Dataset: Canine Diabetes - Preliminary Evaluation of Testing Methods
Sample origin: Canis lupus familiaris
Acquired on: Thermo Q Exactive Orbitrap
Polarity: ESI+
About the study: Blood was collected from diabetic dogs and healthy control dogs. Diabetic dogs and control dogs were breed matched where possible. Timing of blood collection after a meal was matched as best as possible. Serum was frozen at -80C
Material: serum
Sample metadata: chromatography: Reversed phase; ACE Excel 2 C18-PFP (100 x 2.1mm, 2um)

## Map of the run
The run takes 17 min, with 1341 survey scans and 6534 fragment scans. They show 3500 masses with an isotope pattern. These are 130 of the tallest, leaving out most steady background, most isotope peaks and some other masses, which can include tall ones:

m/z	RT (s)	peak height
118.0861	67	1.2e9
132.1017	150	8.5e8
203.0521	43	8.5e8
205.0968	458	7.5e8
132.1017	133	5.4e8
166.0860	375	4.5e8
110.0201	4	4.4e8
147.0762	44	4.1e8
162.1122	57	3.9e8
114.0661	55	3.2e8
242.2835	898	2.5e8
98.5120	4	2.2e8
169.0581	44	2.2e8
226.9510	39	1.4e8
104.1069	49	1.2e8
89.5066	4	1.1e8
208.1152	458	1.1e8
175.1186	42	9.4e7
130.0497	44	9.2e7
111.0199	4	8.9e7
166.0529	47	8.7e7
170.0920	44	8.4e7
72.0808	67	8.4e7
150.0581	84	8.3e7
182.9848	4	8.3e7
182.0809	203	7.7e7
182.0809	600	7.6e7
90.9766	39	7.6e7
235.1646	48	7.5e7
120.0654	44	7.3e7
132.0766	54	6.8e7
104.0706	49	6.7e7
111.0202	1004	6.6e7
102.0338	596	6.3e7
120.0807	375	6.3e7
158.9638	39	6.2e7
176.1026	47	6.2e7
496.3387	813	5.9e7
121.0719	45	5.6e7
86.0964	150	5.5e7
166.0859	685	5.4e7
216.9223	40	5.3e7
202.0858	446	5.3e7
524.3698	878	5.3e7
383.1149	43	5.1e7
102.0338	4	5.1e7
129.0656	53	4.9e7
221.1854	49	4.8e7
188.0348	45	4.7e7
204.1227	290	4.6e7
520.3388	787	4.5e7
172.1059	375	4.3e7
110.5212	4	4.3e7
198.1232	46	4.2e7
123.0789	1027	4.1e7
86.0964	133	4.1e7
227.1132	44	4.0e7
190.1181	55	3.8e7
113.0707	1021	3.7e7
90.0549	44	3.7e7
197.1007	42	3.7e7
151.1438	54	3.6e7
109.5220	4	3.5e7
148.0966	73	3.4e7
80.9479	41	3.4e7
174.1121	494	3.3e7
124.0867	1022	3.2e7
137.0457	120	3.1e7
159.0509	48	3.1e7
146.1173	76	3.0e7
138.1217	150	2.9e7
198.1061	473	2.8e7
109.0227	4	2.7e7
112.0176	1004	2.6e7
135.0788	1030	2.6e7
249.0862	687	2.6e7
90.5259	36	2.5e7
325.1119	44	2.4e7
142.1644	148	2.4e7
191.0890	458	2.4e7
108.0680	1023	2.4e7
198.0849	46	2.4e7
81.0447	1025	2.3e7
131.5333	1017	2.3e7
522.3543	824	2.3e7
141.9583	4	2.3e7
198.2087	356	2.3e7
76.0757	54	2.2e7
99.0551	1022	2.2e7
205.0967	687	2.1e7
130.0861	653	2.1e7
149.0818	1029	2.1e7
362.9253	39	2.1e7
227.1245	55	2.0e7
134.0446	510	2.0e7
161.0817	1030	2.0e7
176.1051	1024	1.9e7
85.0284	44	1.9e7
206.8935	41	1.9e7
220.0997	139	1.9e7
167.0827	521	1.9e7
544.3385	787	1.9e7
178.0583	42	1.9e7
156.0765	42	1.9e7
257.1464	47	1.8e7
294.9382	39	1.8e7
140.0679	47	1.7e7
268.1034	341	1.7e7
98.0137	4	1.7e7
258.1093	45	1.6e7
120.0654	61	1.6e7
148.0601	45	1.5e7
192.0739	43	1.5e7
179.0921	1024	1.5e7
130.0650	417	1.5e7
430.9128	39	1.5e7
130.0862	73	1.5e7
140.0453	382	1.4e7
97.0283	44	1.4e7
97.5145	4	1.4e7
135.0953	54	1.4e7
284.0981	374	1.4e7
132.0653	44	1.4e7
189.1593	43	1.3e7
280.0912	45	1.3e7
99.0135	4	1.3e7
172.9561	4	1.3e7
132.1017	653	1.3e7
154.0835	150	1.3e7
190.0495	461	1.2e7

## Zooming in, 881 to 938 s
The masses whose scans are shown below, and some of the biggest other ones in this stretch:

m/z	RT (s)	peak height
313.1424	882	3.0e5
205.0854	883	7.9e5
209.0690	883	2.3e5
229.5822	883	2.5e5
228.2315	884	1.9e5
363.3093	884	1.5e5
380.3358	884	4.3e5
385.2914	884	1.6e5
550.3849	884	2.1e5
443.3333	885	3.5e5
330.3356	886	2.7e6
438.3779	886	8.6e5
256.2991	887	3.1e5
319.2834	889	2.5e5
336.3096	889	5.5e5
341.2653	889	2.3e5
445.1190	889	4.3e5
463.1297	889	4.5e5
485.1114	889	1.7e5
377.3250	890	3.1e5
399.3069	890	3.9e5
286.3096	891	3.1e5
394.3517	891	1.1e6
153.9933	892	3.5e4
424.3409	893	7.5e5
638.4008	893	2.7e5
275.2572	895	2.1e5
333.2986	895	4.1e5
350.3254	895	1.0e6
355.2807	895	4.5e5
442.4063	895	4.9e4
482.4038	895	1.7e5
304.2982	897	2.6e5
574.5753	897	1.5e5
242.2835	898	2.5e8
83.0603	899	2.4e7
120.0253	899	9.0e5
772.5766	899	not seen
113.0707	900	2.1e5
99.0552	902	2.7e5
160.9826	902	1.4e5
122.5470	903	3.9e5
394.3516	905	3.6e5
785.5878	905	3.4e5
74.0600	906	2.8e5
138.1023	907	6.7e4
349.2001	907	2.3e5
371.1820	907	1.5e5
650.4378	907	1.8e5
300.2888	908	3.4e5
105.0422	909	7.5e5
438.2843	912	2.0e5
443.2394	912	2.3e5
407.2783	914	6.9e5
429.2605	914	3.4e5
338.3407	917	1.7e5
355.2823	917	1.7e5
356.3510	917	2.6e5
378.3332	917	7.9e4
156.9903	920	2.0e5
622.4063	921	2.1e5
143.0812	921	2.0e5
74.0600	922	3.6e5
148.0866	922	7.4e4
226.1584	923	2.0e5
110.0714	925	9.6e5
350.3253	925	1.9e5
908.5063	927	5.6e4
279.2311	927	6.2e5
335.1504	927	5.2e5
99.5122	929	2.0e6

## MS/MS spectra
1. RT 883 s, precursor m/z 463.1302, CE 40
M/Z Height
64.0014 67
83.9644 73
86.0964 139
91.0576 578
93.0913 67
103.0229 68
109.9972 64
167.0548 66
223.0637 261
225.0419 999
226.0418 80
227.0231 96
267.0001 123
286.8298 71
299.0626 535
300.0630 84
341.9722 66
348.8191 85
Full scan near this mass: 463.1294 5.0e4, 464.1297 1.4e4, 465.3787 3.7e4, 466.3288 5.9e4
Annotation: Likely siloxane background ion.

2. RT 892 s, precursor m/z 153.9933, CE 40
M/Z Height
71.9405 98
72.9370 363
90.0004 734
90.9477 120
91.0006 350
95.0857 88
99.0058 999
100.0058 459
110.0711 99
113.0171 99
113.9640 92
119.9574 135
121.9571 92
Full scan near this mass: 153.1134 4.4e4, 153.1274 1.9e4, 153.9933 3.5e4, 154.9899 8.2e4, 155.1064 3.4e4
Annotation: No annotation.

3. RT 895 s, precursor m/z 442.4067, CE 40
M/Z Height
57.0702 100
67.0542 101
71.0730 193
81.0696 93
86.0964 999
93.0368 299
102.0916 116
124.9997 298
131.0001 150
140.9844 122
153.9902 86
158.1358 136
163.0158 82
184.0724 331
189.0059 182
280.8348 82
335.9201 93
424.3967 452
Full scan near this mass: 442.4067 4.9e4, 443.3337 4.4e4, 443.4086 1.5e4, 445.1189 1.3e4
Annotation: Mass differences fit H2O to 424.3967.

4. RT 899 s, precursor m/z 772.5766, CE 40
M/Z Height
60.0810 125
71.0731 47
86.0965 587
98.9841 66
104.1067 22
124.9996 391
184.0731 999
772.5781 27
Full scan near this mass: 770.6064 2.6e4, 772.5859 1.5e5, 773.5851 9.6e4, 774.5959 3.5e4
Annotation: Unknown.

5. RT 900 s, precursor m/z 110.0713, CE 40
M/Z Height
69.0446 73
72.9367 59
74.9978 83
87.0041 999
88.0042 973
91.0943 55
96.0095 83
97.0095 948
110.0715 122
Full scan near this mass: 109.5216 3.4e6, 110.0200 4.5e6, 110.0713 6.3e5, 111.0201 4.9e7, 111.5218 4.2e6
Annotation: The ion is C5H8N3+. A better scan would help confirm this. Much of the strong signal is not assigned to this ion. The spectrum may be mixed.

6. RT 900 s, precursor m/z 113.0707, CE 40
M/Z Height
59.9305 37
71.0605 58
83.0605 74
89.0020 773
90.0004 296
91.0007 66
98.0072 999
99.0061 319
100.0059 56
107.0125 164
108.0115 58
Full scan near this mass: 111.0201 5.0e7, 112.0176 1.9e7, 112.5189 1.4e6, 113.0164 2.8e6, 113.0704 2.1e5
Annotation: Tentative composition C5H9N2O+. The call may need more than this one scan. Much of the strong signal is not assigned to this ion. The spectrum may be mixed.

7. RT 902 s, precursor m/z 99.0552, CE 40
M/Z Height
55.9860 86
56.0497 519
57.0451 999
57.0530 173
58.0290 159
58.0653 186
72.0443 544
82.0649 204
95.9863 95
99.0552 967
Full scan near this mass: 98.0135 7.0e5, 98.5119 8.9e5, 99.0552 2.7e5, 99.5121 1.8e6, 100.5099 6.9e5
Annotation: Tentative composition C4H7N2O+. The spectrum may be mixed.
Peak assignments:
m/z 99.0552 C4H7N2O+ (precursor)
m/z 72.0443 C3H6NO+ (HCN lost)
m/z 58.0290 C2H4NO+ (C2H3N lost)
m/z 57.0451 C2H5N2+ (C2H2O lost)
m/z 56.0497 C3H6N+ (HNCO lost)

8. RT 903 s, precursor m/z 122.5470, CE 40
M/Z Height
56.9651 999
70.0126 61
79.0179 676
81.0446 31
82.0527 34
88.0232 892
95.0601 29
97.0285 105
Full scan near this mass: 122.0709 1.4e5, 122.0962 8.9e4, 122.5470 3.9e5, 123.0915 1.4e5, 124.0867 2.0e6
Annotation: No confident match or formula. The spectrum may be mixed.

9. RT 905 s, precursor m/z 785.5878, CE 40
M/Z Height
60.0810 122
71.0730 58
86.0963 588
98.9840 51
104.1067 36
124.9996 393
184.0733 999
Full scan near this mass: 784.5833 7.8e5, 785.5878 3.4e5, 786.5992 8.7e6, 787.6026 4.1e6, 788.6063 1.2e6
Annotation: No confident match or formula.

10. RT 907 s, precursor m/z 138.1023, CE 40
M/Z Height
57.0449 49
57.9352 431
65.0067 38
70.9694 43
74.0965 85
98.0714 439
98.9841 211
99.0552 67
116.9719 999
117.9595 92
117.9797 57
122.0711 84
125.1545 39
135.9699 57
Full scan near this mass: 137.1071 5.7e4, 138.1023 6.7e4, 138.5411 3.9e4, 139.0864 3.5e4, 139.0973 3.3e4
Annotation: Tentative composition C7H12N3+. The call may need more than this one scan. Much of the strong signal is not assigned to this ion.

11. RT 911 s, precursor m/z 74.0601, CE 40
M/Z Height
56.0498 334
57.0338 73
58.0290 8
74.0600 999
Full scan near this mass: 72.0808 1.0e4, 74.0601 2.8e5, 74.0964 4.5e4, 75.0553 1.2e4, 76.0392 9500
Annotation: Ion C3H8NO+, likely [M+H]+ of C3H7NO; structure open.
Peak assignments:
m/z 74.0600 C3H8NO+ (precursor)
m/z 57.0338 C3H5O+ (NH3 lost)
m/z 56.0498 C3H6N+ (H2O lost)
Chance of each structure for C3H7NO [M+H]+:
Aminoacetone, CC(=O)CN, p=0.27
Acetone oxime, CC(C)=NO, p=0.06
N-Methylacetamide, CNC(C)=O, p=0.03
3-Aminopropanal, NCCC=O, p=0.03
something else, p=0.61

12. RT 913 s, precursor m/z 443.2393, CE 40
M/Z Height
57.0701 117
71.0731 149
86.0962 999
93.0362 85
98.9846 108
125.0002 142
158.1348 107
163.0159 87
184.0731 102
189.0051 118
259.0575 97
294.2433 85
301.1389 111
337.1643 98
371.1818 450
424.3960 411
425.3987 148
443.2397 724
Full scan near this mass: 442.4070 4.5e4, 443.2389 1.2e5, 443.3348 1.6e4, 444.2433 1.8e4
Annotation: Unassigned.

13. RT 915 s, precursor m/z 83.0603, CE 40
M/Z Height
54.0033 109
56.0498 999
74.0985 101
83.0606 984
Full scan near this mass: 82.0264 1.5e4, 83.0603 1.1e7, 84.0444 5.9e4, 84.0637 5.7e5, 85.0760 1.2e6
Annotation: Ion C4H7N2+, likely [M+H]+ of C4H6N2; structure open.
Peak assignments:
m/z 83.0606 C4H7N2+ (precursor)
m/z 56.0498 C3H6N+ (HCN lost)
Chance of each structure for C4H6N2 [M+H]+:
Fomepizole, Cc1cn[nH]c1, p=0.08
2-(aziridin-1-yl)acetonitrile, N#CCN1CC1, p=0.06
2-aminobut-3-enenitrile, C=CC(N)C#N, p=0.06
4-methylimidazole, Cc1cnc[nH]1, p=0.03
something else, p=0.77

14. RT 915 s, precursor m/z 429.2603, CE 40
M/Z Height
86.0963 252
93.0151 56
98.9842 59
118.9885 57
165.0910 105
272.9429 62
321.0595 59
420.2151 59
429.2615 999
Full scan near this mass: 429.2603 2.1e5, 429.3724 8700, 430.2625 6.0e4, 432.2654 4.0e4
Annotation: Not annotated.

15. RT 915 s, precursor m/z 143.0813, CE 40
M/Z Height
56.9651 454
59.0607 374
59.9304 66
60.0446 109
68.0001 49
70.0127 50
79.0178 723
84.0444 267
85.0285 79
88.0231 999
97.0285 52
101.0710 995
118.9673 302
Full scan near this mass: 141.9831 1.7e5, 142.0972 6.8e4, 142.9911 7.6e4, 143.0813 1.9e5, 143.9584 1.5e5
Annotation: Ion C6H11N2O2+, likely [M+H]+ of C6H10N2O2; structure open.
Peak assignments:
m/z 101.0710 C4H9N2O+ (C2H2O lost)
m/z 97.0285 C5H5O2+ (CH6N2 lost)
m/z 85.0285 C4H5O2+ (C2H6N2 lost)
m/z 84.0444 C4H6NO+ (C2H5NO lost)
m/z 79.0178 C5H3O+
m/z 60.0446 C2H6NO+ (C4H5NO lost)
m/z 59.0607 C2H7N2+ (C4H4O2 lost)
Chance of each structure for C6H10N2O2 [M+H]+:
N-[(Z)-2-acetamidoethenyl]acetamide, CC(=O)NC=CNC(C)=O, p=0.21
CC(=O)N=C(C)NC(C)=O (in silico), p=0.05
CC(=O)N1CCN1C(C)=O (in silico), p=0.05
something else, p=0.69

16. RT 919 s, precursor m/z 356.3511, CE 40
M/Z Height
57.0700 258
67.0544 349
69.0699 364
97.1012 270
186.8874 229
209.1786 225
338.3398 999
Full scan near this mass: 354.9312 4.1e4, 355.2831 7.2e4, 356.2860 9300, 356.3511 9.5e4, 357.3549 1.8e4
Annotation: The ion is C22H46NO2+.

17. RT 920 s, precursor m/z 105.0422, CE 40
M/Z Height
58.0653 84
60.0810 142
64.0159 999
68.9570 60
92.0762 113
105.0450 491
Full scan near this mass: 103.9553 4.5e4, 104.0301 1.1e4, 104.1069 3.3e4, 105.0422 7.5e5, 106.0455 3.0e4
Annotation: Tentative composition C4H6N2Na+. A better scan would help confirm this.
Peak assignments:
m/z 64.0159 C2H3NNa+ (C2H3N lost)

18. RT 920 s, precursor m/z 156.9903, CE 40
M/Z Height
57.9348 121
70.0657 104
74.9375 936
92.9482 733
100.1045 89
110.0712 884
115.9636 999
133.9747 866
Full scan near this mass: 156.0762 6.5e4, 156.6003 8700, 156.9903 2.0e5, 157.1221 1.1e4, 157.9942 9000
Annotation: Likely inorganic or metal-containing ion.

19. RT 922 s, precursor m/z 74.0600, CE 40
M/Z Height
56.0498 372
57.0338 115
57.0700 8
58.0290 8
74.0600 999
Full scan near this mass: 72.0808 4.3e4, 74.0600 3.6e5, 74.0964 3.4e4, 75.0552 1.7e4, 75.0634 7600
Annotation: Ion C3H8NO+, likely [M+H]+ of C3H7NO; structure open. A better scan would help confirm this.
Peak assignments:
m/z 74.0600 C3H8NO+ (precursor)
m/z 57.0338 C3H5O+ (NH3 lost)
m/z 56.0498 C3H6N+ (H2O lost)
Chance of each structure for C3H7NO [M+H]+:
Aminoacetone, CC(=O)CN, p=0.46
something else, p=0.54

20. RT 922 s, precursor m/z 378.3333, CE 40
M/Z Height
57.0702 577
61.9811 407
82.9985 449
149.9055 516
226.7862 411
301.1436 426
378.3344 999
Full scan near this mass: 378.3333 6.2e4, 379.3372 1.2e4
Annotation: The ion is C22H45NNaO2+. This ion alone may not settle the call.

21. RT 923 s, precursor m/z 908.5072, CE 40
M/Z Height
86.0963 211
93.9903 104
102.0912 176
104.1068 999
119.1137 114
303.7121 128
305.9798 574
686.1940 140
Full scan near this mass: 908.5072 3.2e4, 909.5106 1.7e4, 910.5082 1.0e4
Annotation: Not annotated.

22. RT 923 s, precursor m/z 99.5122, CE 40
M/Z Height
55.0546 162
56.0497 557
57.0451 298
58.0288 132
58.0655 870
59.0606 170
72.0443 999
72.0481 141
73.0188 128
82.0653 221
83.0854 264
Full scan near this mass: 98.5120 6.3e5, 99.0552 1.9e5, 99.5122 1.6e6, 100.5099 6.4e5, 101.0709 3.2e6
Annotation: No confident match or formula.

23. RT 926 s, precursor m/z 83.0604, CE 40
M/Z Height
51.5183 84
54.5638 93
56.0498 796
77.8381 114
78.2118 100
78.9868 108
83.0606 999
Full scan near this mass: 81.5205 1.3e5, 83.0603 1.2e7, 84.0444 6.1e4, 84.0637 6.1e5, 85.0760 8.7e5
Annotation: The ion is C4H7N2+.
Peak assignments:
m/z 83.0606 C4H7N2+ (precursor)
m/z 56.0498 C3H6N+ (HCN lost)
Chance of each structure for C4H6N2 [M+H]+:
Fomepizole, Cc1cn[nH]c1, p=0.11
1-Methylimidazole, Cn1ccnc1, p=0.06
something else, p=0.83

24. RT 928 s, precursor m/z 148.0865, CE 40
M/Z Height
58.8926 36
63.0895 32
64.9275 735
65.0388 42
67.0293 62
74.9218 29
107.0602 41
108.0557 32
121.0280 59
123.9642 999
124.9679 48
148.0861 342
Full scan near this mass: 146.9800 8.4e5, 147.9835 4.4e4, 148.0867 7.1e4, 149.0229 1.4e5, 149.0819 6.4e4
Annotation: Tentative composition C8H10N3+. Much of the strong signal is not assigned to this ion.

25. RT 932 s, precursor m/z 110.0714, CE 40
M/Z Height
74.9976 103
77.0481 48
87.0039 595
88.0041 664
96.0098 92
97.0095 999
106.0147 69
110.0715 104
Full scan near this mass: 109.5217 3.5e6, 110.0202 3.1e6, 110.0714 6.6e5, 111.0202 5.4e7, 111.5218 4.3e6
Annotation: Ion C5H8N3+, likely [M+H]+ of C5H7N3; structure open. Much of the strong signal is not assigned to this ion. The spectrum may be mixed.

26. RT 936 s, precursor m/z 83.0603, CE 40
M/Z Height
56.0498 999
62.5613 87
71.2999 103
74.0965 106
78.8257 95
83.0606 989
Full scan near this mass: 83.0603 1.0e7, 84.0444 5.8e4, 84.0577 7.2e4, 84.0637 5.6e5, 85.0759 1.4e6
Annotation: Ion C4H7N2+, likely [M+H]+ of C4H6N2; structure open.
Peak assignments:
m/z 83.0606 C4H7N2+ (precursor)
m/z 56.0498 C3H6N+ (HCN lost)
Chance of each structure for C4H6N2 [M+H]+:
Fomepizole, Cc1cn[nH]c1, p=0.11
4-methylimidazole, Cc1cnc[nH]1, p=0.07
something else, p=0.82

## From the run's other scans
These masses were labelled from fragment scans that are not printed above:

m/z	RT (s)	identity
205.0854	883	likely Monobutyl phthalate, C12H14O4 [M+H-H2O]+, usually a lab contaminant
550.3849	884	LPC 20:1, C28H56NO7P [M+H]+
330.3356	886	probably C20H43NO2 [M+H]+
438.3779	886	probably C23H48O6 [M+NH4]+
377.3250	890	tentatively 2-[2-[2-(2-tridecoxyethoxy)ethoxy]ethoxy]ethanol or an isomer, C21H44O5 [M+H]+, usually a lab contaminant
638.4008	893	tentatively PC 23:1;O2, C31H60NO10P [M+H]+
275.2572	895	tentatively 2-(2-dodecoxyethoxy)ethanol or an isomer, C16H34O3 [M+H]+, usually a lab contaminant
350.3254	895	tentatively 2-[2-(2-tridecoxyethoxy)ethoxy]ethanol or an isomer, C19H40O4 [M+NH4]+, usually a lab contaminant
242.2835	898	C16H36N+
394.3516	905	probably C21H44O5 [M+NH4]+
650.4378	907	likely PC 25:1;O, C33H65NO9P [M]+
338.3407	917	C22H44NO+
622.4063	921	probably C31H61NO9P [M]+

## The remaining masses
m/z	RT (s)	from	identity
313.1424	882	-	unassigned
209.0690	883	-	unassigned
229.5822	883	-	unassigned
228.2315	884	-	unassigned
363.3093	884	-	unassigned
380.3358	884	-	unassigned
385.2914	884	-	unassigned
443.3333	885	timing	probably [M+Na]+ of the molecule that gives 438.3779 (C23H48O6)
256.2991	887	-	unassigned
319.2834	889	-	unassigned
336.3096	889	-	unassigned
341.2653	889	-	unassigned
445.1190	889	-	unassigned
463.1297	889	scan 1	probably a siloxane background ion
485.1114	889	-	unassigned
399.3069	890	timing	probably [M+Na]+ of the molecule that gives 377.3250 (C21H44O5), usually a lab contaminant
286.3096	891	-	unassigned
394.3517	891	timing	probably [M+NH4]+ of the molecule that gives 377.3250 (C21H44O5), usually a lab contaminant
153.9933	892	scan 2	unassigned
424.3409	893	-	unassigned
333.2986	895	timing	probably [M+H]+ of the molecule that gives 350.3254 (tentatively 2-[2-(2-tridecoxyethoxy)ethoxy]ethanol or an isomer), usually a lab contaminant
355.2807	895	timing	probably [M+Na]+ of the molecule that gives 350.3254 (tentatively 2-[2-(2-tridecoxyethoxy)ethoxy]ethanol or an isomer), usually a lab contaminant
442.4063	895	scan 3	unassigned
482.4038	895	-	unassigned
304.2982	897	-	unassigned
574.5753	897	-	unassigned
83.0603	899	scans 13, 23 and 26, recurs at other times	probably C4H6N2 [M+H]+ (perhaps background, or a peak's tail)
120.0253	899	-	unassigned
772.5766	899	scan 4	unassigned
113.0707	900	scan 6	tentatively C5H9N2O+ (the spectrum may be mixed)
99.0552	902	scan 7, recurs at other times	tentatively C4H7N2O+ (the spectrum may be mixed) (perhaps background, or a peak's tail)
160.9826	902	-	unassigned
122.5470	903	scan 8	unassigned
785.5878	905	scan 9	unassigned
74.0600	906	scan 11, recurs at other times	probably C3H7NO [M+H]+ (perhaps background, or a peak's tail)
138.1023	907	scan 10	tentatively C7H12N3+ (the spectrum may be mixed)
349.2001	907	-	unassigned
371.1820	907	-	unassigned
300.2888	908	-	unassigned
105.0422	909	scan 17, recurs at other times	tentatively C4H6N2Na+ (perhaps background, or a peak's tail)
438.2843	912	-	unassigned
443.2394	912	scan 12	unassigned
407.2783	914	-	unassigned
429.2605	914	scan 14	unassigned
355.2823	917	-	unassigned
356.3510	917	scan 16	probably C22H46NO2+
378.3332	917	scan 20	probably C22H45NNaO2+
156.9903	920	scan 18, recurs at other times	probably an inorganic or metal-containing ion (perhaps background, or a peak's tail)
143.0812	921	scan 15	probably C6H10N2O2 [M+H]+
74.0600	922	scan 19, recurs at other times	probably C3H7NO [M+H]+ (perhaps background, or a peak's tail)
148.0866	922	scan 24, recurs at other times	tentatively C8H10N3+ (the spectrum may be mixed) (perhaps background, or a peak's tail)
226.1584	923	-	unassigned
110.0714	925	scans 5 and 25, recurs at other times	probably C5H7N3 [M+H]+ (the spectrum may be mixed) (perhaps background, or a peak's tail)
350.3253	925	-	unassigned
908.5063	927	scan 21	unassigned
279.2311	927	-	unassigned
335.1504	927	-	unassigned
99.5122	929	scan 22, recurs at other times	unassigned (perhaps background, or a peak's tail)

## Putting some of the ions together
- At 886 s, 2 masses probably come from one molecule, C23H48O6: 438.3779 [M+NH4]+ and 443.3333 [M+Na]+.
- At 890 s, 3 masses probably come from one molecule, tentatively 2-[2-[2-(2-tridecoxyethoxy)ethoxy]ethoxy]ethanol or an isomer (C21H44O5), usually a lab contaminant: 377.3250 [M+H]+, 399.3069 [M+Na]+ and 394.3517 [M+NH4]+.
- At 895 s, 3 masses probably come from one molecule, tentatively 2-[2-(2-tridecoxyethoxy)ethoxy]ethanol or an isomer (C19H40O4), usually a lab contaminant: 350.3254 [M+NH4]+, 333.2986 [M+H]+ and 355.2807 [M+Na]+.